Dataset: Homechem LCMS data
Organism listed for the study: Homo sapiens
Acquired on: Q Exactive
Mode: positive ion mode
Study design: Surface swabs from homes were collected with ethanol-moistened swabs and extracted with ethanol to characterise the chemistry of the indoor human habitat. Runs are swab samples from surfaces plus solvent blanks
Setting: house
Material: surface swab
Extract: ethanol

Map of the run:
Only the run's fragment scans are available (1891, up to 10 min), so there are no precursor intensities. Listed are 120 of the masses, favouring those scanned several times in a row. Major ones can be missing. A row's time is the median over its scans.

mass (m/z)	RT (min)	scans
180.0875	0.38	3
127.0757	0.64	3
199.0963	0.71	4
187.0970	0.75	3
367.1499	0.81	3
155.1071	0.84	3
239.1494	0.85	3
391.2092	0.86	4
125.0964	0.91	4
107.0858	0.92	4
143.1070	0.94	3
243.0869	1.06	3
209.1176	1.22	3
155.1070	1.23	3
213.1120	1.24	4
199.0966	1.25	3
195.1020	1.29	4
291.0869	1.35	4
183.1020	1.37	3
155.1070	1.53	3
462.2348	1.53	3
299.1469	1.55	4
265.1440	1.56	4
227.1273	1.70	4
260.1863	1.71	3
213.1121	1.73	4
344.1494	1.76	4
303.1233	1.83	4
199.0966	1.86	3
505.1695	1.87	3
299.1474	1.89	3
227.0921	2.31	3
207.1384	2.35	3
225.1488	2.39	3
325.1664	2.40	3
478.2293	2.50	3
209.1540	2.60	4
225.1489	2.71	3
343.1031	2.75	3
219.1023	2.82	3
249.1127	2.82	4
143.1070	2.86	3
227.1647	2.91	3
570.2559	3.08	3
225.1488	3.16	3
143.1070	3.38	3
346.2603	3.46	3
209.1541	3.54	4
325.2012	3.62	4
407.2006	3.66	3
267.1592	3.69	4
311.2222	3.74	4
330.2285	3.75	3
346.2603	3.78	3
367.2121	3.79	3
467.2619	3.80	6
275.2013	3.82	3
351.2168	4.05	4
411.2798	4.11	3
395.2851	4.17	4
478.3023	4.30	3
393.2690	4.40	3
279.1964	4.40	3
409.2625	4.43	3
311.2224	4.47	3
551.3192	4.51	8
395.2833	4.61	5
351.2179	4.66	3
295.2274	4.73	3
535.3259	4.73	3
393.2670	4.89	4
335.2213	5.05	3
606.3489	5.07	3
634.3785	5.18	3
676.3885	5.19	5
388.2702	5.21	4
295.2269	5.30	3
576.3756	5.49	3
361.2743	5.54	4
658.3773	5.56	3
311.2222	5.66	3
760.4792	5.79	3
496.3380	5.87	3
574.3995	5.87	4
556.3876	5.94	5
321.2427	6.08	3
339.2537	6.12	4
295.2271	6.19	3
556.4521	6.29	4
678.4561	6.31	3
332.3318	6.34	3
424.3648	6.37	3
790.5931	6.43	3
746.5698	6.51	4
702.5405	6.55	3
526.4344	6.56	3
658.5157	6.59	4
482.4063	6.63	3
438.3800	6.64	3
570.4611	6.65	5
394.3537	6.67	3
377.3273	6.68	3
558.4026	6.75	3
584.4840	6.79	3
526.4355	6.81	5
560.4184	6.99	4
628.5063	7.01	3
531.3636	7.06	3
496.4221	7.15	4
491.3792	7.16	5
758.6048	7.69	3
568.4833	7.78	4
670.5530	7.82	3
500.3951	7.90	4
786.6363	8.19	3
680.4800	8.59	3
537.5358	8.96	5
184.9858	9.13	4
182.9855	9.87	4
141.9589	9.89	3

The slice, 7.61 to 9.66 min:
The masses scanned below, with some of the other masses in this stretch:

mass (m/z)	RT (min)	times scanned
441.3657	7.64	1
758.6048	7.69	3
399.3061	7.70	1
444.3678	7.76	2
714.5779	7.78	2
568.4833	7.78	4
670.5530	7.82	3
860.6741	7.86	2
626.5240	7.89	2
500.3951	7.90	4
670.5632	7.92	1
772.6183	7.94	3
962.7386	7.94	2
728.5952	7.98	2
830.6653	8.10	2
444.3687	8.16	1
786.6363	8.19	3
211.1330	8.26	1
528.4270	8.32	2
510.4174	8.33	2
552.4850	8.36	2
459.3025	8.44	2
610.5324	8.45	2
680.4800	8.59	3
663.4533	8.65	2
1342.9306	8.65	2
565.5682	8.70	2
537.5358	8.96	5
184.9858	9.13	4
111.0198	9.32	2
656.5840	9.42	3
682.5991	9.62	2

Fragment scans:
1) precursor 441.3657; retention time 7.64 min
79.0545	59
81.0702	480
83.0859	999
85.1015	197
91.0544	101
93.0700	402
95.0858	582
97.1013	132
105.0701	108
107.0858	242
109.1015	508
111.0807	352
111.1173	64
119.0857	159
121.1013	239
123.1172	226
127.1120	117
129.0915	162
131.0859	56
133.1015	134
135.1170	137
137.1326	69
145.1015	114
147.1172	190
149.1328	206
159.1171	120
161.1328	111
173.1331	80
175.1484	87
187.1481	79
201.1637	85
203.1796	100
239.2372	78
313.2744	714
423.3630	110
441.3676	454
Small ions: 173.1331 C13H17+, 161.1328 C12H17+, 159.1171 C12H15+, 149.1328 C11H17+, 147.1172 C11H15+, 145.1015 C11H13+, 137.1326 C10H17+, 135.1170 C10H15+, 131.0859 C10H11+, 129.0915 C7H13O2+, 127.1120 C8H15O+, 123.1172 C9H15+, 119.0857 C9H11+, 111.1173 C8H15+, 111.0807 C7H11O+, 109.1015 C8H13+, 107.0858 C8H11+, 105.0701 C8H9+, 97.1013 C7H13+, 95.0858 C7H11+, 93.0700 C7H9+, 91.0544 C7H7+, 85.1015 C6H13+, 83.0859 C6H11+, 81.0702 C6H9+, 79.0545 C6H7+.

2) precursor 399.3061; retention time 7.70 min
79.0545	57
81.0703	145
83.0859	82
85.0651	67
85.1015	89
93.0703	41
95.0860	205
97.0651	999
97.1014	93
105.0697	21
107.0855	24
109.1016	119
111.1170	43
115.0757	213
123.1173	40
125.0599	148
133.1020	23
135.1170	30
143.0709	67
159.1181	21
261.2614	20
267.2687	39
Small ions: 143.0709 C7H11O3+, 125.0599 C7H9O2+, 115.0757 C6H11O2+, 109.1016 C8H13+, 97.1014 C7H13+, 97.0651 C6H9O+, 95.0860 C7H11+, 85.1015 C6H13+, 85.0651 C5H9O+, 83.0859 C6H11+, 81.0703 C6H9+, 79.0545 C6H7+.

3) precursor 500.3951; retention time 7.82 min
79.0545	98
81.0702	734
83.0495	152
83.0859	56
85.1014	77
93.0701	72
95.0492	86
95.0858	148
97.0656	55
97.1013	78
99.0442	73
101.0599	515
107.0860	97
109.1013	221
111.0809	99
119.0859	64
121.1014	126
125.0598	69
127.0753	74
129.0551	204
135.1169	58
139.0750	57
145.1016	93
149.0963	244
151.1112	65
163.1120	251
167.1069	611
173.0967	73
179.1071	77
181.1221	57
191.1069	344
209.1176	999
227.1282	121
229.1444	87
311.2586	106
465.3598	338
Likely formula C28H50O6 ([M+NH4]+, ion C28H54NO6+).
Fragment ions:
465.3598 C28H49O5+ (loss of H2O + NH3)
311.2586 C19H35O3+ (loss of C9H19NO3)
229.1444 C12H21O4+
227.1282 C12H19O4+
209.1176 C12H17O3+
191.1069 C12H15O2+
181.1221 C11H17O2+
179.1071 C11H15O2+
173.0967 C12H13O+
167.1069 C10H15O2+
163.1120 C11H15O+
151.1112 C10H15O+
149.0963 C10H13O+
145.1016 C11H13+
139.0750 C8H11O2+
135.1169 C10H15+
129.0551 C6H9O3+
127.0753 C7H11O2+
125.0598 C7H9O2+
119.0859 C9H11+
111.0809 C7H11O+
109.1013 C8H13+
107.0860 C8H11+
101.0599 C5H9O2+
99.0442 C5H7O2+
97.1013 C7H13+
97.0656 C6H9O+
95.0858 C7H11+
95.0492 C6H7O+
93.0701 C7H9+
85.1014 C6H13+
83.0859 C6H11+
83.0495 C5H7O+
81.0702 C6H9+
79.0545 C6H7+

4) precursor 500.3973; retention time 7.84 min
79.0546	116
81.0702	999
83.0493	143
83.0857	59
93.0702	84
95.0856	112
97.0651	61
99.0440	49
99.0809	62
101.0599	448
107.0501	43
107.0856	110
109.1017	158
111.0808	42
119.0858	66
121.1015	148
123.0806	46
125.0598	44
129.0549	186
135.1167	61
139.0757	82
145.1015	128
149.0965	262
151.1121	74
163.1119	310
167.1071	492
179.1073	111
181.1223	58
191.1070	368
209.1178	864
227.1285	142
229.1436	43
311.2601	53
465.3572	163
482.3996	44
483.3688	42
Likely formula C28H50O6 ([M+NH4]+, ion C28H54NO6+).
Fragment ions:
483.3688 C28H51O6+ (loss of NH3)
465.3572 C28H49O5+ (loss of H2O + NH3)
311.2601 C19H35O3+ (loss of C9H19NO3)
229.1436 C12H21O4+
227.1285 C12H19O4+
209.1178 C12H17O3+
191.1070 C12H15O2+
181.1223 C11H17O2+
179.1073 C11H15O2+
167.1071 C10H15O2+
163.1119 C11H15O+
151.1121 C10H15O+
149.0965 C10H13O+
145.1015 C11H13+
139.0757 C8H11O2+
135.1167 C10H15+
129.0549 C6H9O3+
125.0598 C7H9O2+
119.0858 C9H11+
111.0808 C7H11O+
109.1017 C8H13+
107.0856 C8H11+
107.0501 C7H7O+
101.0599 C5H9O2+
99.0809 C6H11O+
99.0440 C5H7O2+
97.0651 C6H9O+
95.0856 C7H11+
93.0702 C7H9+
83.0857 C6H11+
83.0493 C5H7O+
81.0702 C6H9+
79.0546 C6H7+

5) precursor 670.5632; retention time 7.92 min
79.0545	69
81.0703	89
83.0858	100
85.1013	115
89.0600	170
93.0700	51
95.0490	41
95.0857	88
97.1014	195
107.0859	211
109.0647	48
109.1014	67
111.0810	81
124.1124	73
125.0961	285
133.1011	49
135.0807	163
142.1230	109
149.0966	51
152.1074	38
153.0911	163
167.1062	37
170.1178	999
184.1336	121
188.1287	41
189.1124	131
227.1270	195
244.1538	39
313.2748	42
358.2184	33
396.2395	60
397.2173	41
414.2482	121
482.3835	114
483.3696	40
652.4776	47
Tentative formulas, best first: C39H76NO7+, score 0.84. Top candidate: [M+H]+ of C39H75NO7. Under C39H76NO7+: fragment formulas: 482.3835 C28H52NO5+, 313.2748 C19H37O3+, 189.1124 C9H17O4+, 188.1287 C9H18NO3+, 184.1336 C10H18NO2+, 170.1178 C9H16NO2+, 153.0911 C9H13O2+, 149.0966 C10H13O+, 142.1230 C8H16NO+, 124.1124 C8H14N+, 111.0810 C7H11O+, 109.1014 C8H13+, 109.0647 C7H9O+, 107.0859 C8H11+, 97.1014 C7H13+, 95.0857 C7H11+, 95.0490 C6H7O+, 93.0700 C7H9+, 85.1013 C6H13+, 83.0858 C6H11+, 81.0703 C6H9+, 79.0545 C6H7+.

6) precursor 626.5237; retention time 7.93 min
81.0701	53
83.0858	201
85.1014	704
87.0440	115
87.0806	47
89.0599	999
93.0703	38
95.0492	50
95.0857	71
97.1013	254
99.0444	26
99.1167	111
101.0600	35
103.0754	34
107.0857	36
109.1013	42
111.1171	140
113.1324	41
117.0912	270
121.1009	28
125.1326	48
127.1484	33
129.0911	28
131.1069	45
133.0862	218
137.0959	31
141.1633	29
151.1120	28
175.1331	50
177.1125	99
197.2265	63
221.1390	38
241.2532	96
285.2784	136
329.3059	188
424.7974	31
Likely formula C33H68O9 ([M+NH4]+, ion C33H72NO9+).
Fragment ions:
329.3059 C20H41O3+
285.2784 C18H37O2+
241.2532 C16H33O+
197.2265 C14H29+
175.1331 C9H19O3+
131.1069 C7H15O2+
125.1326 C9H17+
117.0912 C6H13O2+
113.1324 C8H17+
111.1171 C8H15+
109.1013 C8H13+
99.1167 C7H15+
97.1013 C7H13+
95.0857 C7H11+
95.0492 C6H7O+
87.0806 C5H11O+
87.0440 C4H7O2+
85.1014 C6H13+
83.0858 C6H11+
81.0701 C6H9+

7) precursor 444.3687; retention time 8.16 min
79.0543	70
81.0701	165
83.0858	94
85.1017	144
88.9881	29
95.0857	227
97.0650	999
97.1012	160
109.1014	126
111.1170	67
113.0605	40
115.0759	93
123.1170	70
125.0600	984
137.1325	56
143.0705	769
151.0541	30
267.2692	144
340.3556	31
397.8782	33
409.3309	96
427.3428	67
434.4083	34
Likely formula C25H46O5 ([M+NH4]+, ion C25H50NO5+).
Fragment ions:
427.3428 C25H47O5+ (loss of NH3)
409.3309 C25H45O4+ (loss of H2O + NH3)
267.2692 C18H35O+ (loss of C7H15NO4)
143.0705 C7H11O3+
137.1325 C10H17+
125.0600 C7H9O2+
123.1170 C9H15+
115.0759 C6H11O2+
111.1170 C8H15+
109.1014 C8H13+
97.1012 C7H13+
97.0650 C6H9O+
95.0857 C7H11+
85.1017 C6H13+
83.0858 C6H11+
81.0701 C6H9+
79.0543 C6H7+

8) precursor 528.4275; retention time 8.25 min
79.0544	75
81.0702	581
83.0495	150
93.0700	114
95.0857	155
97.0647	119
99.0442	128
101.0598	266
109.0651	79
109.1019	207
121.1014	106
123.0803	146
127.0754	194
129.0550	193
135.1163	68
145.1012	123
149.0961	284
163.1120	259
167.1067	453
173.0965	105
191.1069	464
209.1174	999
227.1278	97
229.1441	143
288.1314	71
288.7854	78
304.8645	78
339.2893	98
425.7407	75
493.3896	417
Composition C30H58NO6+; not identified further.
Fragment ions:
493.3896 C30H53O5+ (loss of H2O + NH3)
339.2893 C21H39O3+ (loss of C9H19NO3)
229.1441 C12H21O4+
227.1278 C12H19O4+
209.1174 C12H17O3+
191.1069 C12H15O2+
173.0965 C12H13O+
167.1067 C10H15O2+
163.1120 C11H15O+
149.0961 C10H13O+
145.1012 C11H13+
135.1163 C10H15+
129.0550 C6H9O3+
127.0754 C7H11O2+
109.1019 C8H13+
109.0651 C7H9O+
101.0598 C5H9O2+
99.0442 C5H7O2+
97.0647 C6H9O+
95.0857 C7H11+
93.0700 C7H9+
83.0495 C5H7O+
81.0702 C6H9+
79.0544 C6H7+

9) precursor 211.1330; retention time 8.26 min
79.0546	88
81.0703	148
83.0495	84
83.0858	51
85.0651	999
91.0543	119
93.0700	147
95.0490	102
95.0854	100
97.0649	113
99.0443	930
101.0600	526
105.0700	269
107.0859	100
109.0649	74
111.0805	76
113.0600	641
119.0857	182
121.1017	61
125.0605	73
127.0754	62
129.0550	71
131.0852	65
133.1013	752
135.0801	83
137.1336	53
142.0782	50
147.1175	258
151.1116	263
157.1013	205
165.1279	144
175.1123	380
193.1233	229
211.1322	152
Composition C12H19O3+; not identified further.
Fragment ions:
211.1322 precursor
193.1233 C12H17O2+ (loss of H2O)
175.1123 C12H15O+ (loss of 2 H2O)
165.1279 C11H17O+ (loss of CH2O2)
157.1013 C12H13+ (loss of 3 H2O)
151.1116 C10H15O+ (loss of C2H4O2)
147.1175 C11H15+ (loss of CH2O2 + H2O)
137.1336 C10H17+ (loss of C2H2O3)
131.0852 C10H11+
129.0550 C6H9O3+ (loss of C6H10)
127.0754 C7H11O2+ (loss of C5H8O)
125.0605 C7H9O2+ (loss of C5H10O)
119.0857 C9H11+ (loss of C3H8O3)
113.0600 C6H9O2+ (loss of C6H10O)
111.0805 C7H11O+ (loss of C5H8O2)
109.0649 C7H9O+ (loss of C5H10O2)
107.0859 C8H11+ (loss of C4H8O3)
105.0700 C8H9+ (loss of C4H10O3)
101.0600 C5H9O2+ (loss of C7H10O)
99.0443 C5H7O2+ (loss of C7H12O)
97.0649 C6H9O+ (loss of C6H10O2)
95.0854 C7H11+ (loss of C5H8O3)
95.0490 C6H7O+ (loss of C6H12O2)
93.0700 C7H9+ (loss of C5H10O3)
91.0543 C7H7+ (loss of C5H12O3)
85.0651 C5H9O+ (loss of C7H10O2)
83.0858 C6H11+ (loss of C6H8O3)
83.0495 C5H7O+ (loss of C7H12O2)
81.0703 C6H9+ (loss of C6H10O3)
79.0546 C6H7+ (loss of C6H12O3)

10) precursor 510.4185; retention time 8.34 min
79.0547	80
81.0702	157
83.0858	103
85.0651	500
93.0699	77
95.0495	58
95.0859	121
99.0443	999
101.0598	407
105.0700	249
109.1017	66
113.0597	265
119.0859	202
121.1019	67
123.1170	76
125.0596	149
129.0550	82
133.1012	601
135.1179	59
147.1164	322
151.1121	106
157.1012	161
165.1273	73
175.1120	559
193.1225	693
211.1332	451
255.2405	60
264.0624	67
Likely formula C30H52O5 ([M+NH4]+, ion C30H56NO5+).
Fragment ions:
211.1332 C12H19O3+
193.1225 C12H17O2+
175.1120 C12H15O+
165.1273 C11H17O+
157.1012 C12H13+
151.1121 C10H15O+
147.1164 C11H15+
135.1179 C10H15+
129.0550 C6H9O3+
125.0596 C7H9O2+
123.1170 C9H15+
119.0859 C9H11+
113.0597 C6H9O2+
109.1017 C8H13+
105.0700 C8H9+
101.0598 C5H9O2+
99.0443 C5H7O2+
95.0859 C7H11+
95.0495 C6H7O+
93.0699 C7H9+
85.0651 C5H9O+
83.0858 C6H11+
81.0702 C6H9+
79.0547 C6H7+

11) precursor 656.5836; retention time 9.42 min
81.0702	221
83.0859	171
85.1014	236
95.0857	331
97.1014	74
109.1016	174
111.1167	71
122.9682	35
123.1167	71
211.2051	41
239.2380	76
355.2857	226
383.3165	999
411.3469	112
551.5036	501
Likely formula C39H74O6 ([M+NH4]+, ion C39H78NO6+).
Fragment ions:
551.5036 C35H67O4+ (loss of C4H11NO2)
411.3469 C25H47O4+
383.3165 C23H43O4+
355.2857 C21H39O4+
239.2380 C16H31O+
211.2051 C14H27O+
123.1167 C9H15+
111.1167 C8H15+
109.1016 C8H13+
97.1014 C7H13+
95.0857 C7H11+
85.1014 C6H13+
83.0859 C6H11+
81.0702 C6H9+

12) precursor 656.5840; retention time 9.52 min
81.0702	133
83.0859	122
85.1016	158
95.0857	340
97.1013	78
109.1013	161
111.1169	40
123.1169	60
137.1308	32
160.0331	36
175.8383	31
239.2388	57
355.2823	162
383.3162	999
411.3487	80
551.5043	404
Likely formula C39H74O6 ([M+NH4]+, ion C39H78NO6+). Likely class: Glycerolipids.
Fragment ions:
551.5043 C35H67O4+ (loss of C4H11NO2)
411.3487 C25H47O4+
383.3162 C23H43O4+
123.1169 C9H15+
111.1169 C8H15+
109.1013 C8H13+
97.1013 C7H13+
95.0857 C7H11+
85.1016 C6H13+
83.0859 C6H11+
81.0702 C6H9+

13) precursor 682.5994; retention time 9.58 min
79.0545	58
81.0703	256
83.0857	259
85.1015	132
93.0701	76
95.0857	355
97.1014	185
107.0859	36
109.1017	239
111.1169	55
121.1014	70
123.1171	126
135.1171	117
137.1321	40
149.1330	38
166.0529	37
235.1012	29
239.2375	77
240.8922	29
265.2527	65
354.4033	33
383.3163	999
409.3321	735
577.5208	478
Likely formula C41H76O6 ([M+NH4]+, ion C41H80NO6+). Likely class: Glycerolipids.
Fragment ions:
577.5208 C37H69O4+ (loss of C4H11NO2)
409.3321 C25H45O4+
383.3163 C23H43O4+
265.2527 C18H33O+
239.2375 C16H31O+
135.1171 C10H15+
123.1171 C9H15+
111.1169 C8H15+
109.1017 C8H13+
97.1014 C7H13+
95.0857 C7H11+
93.0701 C7H9+
85.1015 C6H13+
83.0857 C6H11+
81.0703 C6H9+
79.0545 C6H7+

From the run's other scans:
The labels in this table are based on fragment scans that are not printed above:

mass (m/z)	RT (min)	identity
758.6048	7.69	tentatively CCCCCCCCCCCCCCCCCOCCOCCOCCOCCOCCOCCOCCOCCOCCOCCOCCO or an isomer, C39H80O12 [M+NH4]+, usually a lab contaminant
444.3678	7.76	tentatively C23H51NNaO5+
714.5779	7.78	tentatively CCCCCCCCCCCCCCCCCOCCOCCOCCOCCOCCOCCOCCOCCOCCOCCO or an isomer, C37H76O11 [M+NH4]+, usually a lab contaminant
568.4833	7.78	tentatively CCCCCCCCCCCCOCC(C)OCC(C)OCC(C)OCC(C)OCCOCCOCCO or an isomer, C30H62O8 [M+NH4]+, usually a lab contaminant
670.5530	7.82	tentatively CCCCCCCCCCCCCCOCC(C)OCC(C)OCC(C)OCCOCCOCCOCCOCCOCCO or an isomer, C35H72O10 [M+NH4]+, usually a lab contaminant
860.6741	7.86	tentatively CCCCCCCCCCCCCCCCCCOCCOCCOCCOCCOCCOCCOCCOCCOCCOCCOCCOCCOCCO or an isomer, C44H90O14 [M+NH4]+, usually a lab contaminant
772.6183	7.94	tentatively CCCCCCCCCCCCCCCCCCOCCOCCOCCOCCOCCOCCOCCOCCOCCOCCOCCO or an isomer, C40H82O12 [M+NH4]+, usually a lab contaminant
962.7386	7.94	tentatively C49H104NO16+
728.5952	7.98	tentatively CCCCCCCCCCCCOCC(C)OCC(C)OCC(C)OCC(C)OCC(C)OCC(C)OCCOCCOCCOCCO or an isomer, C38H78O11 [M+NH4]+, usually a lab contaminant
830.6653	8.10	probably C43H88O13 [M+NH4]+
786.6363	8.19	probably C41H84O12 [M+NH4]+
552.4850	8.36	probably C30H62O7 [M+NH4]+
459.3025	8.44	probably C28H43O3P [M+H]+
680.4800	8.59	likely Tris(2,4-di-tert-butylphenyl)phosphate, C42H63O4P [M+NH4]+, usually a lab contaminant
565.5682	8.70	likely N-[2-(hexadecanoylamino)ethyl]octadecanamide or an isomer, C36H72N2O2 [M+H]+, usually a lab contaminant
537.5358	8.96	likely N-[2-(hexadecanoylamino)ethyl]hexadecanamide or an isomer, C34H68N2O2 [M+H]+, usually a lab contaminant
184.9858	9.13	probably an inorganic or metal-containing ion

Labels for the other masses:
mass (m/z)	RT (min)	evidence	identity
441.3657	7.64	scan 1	unknown
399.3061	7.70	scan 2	unknown
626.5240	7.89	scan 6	probably C33H68O9 [M+NH4]+
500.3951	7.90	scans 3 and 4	probably C28H50O6 [M+NH4]+
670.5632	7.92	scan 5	unknown
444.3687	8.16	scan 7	probably C25H46O5 [M+NH4]+
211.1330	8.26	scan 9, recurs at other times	C12H19O3+ (perhaps background, or a peak's tail)
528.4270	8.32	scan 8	C30H58NO6+
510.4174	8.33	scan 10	probably C30H52O5 [M+NH4]+
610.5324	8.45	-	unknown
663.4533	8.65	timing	probably [M+H]+ of the molecule that gives 680.4800 (likely Tris(2,4-di-tert-butylphenyl)phosphate), usually a lab contaminant
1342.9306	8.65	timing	probably [2M+NH4]+ of the molecule that gives 680.4800 (likely Tris(2,4-di-tert-butylphenyl)phosphate), usually a lab contaminant
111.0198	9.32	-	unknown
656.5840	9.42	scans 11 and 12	probably C39H74O6 [M+NH4]+
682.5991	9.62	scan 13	probably C41H76O6 [M+NH4]+

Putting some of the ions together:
- At 8.59 min, 3 masses probably come from one molecule, likely Tris(2,4-di-tert-butylphenyl)phosphate (C42H63O4P), usually a lab contaminant: 680.4800 [M+NH4]+, 663.4533 [M+H]+ and 1342.9306 [2M+NH4]+.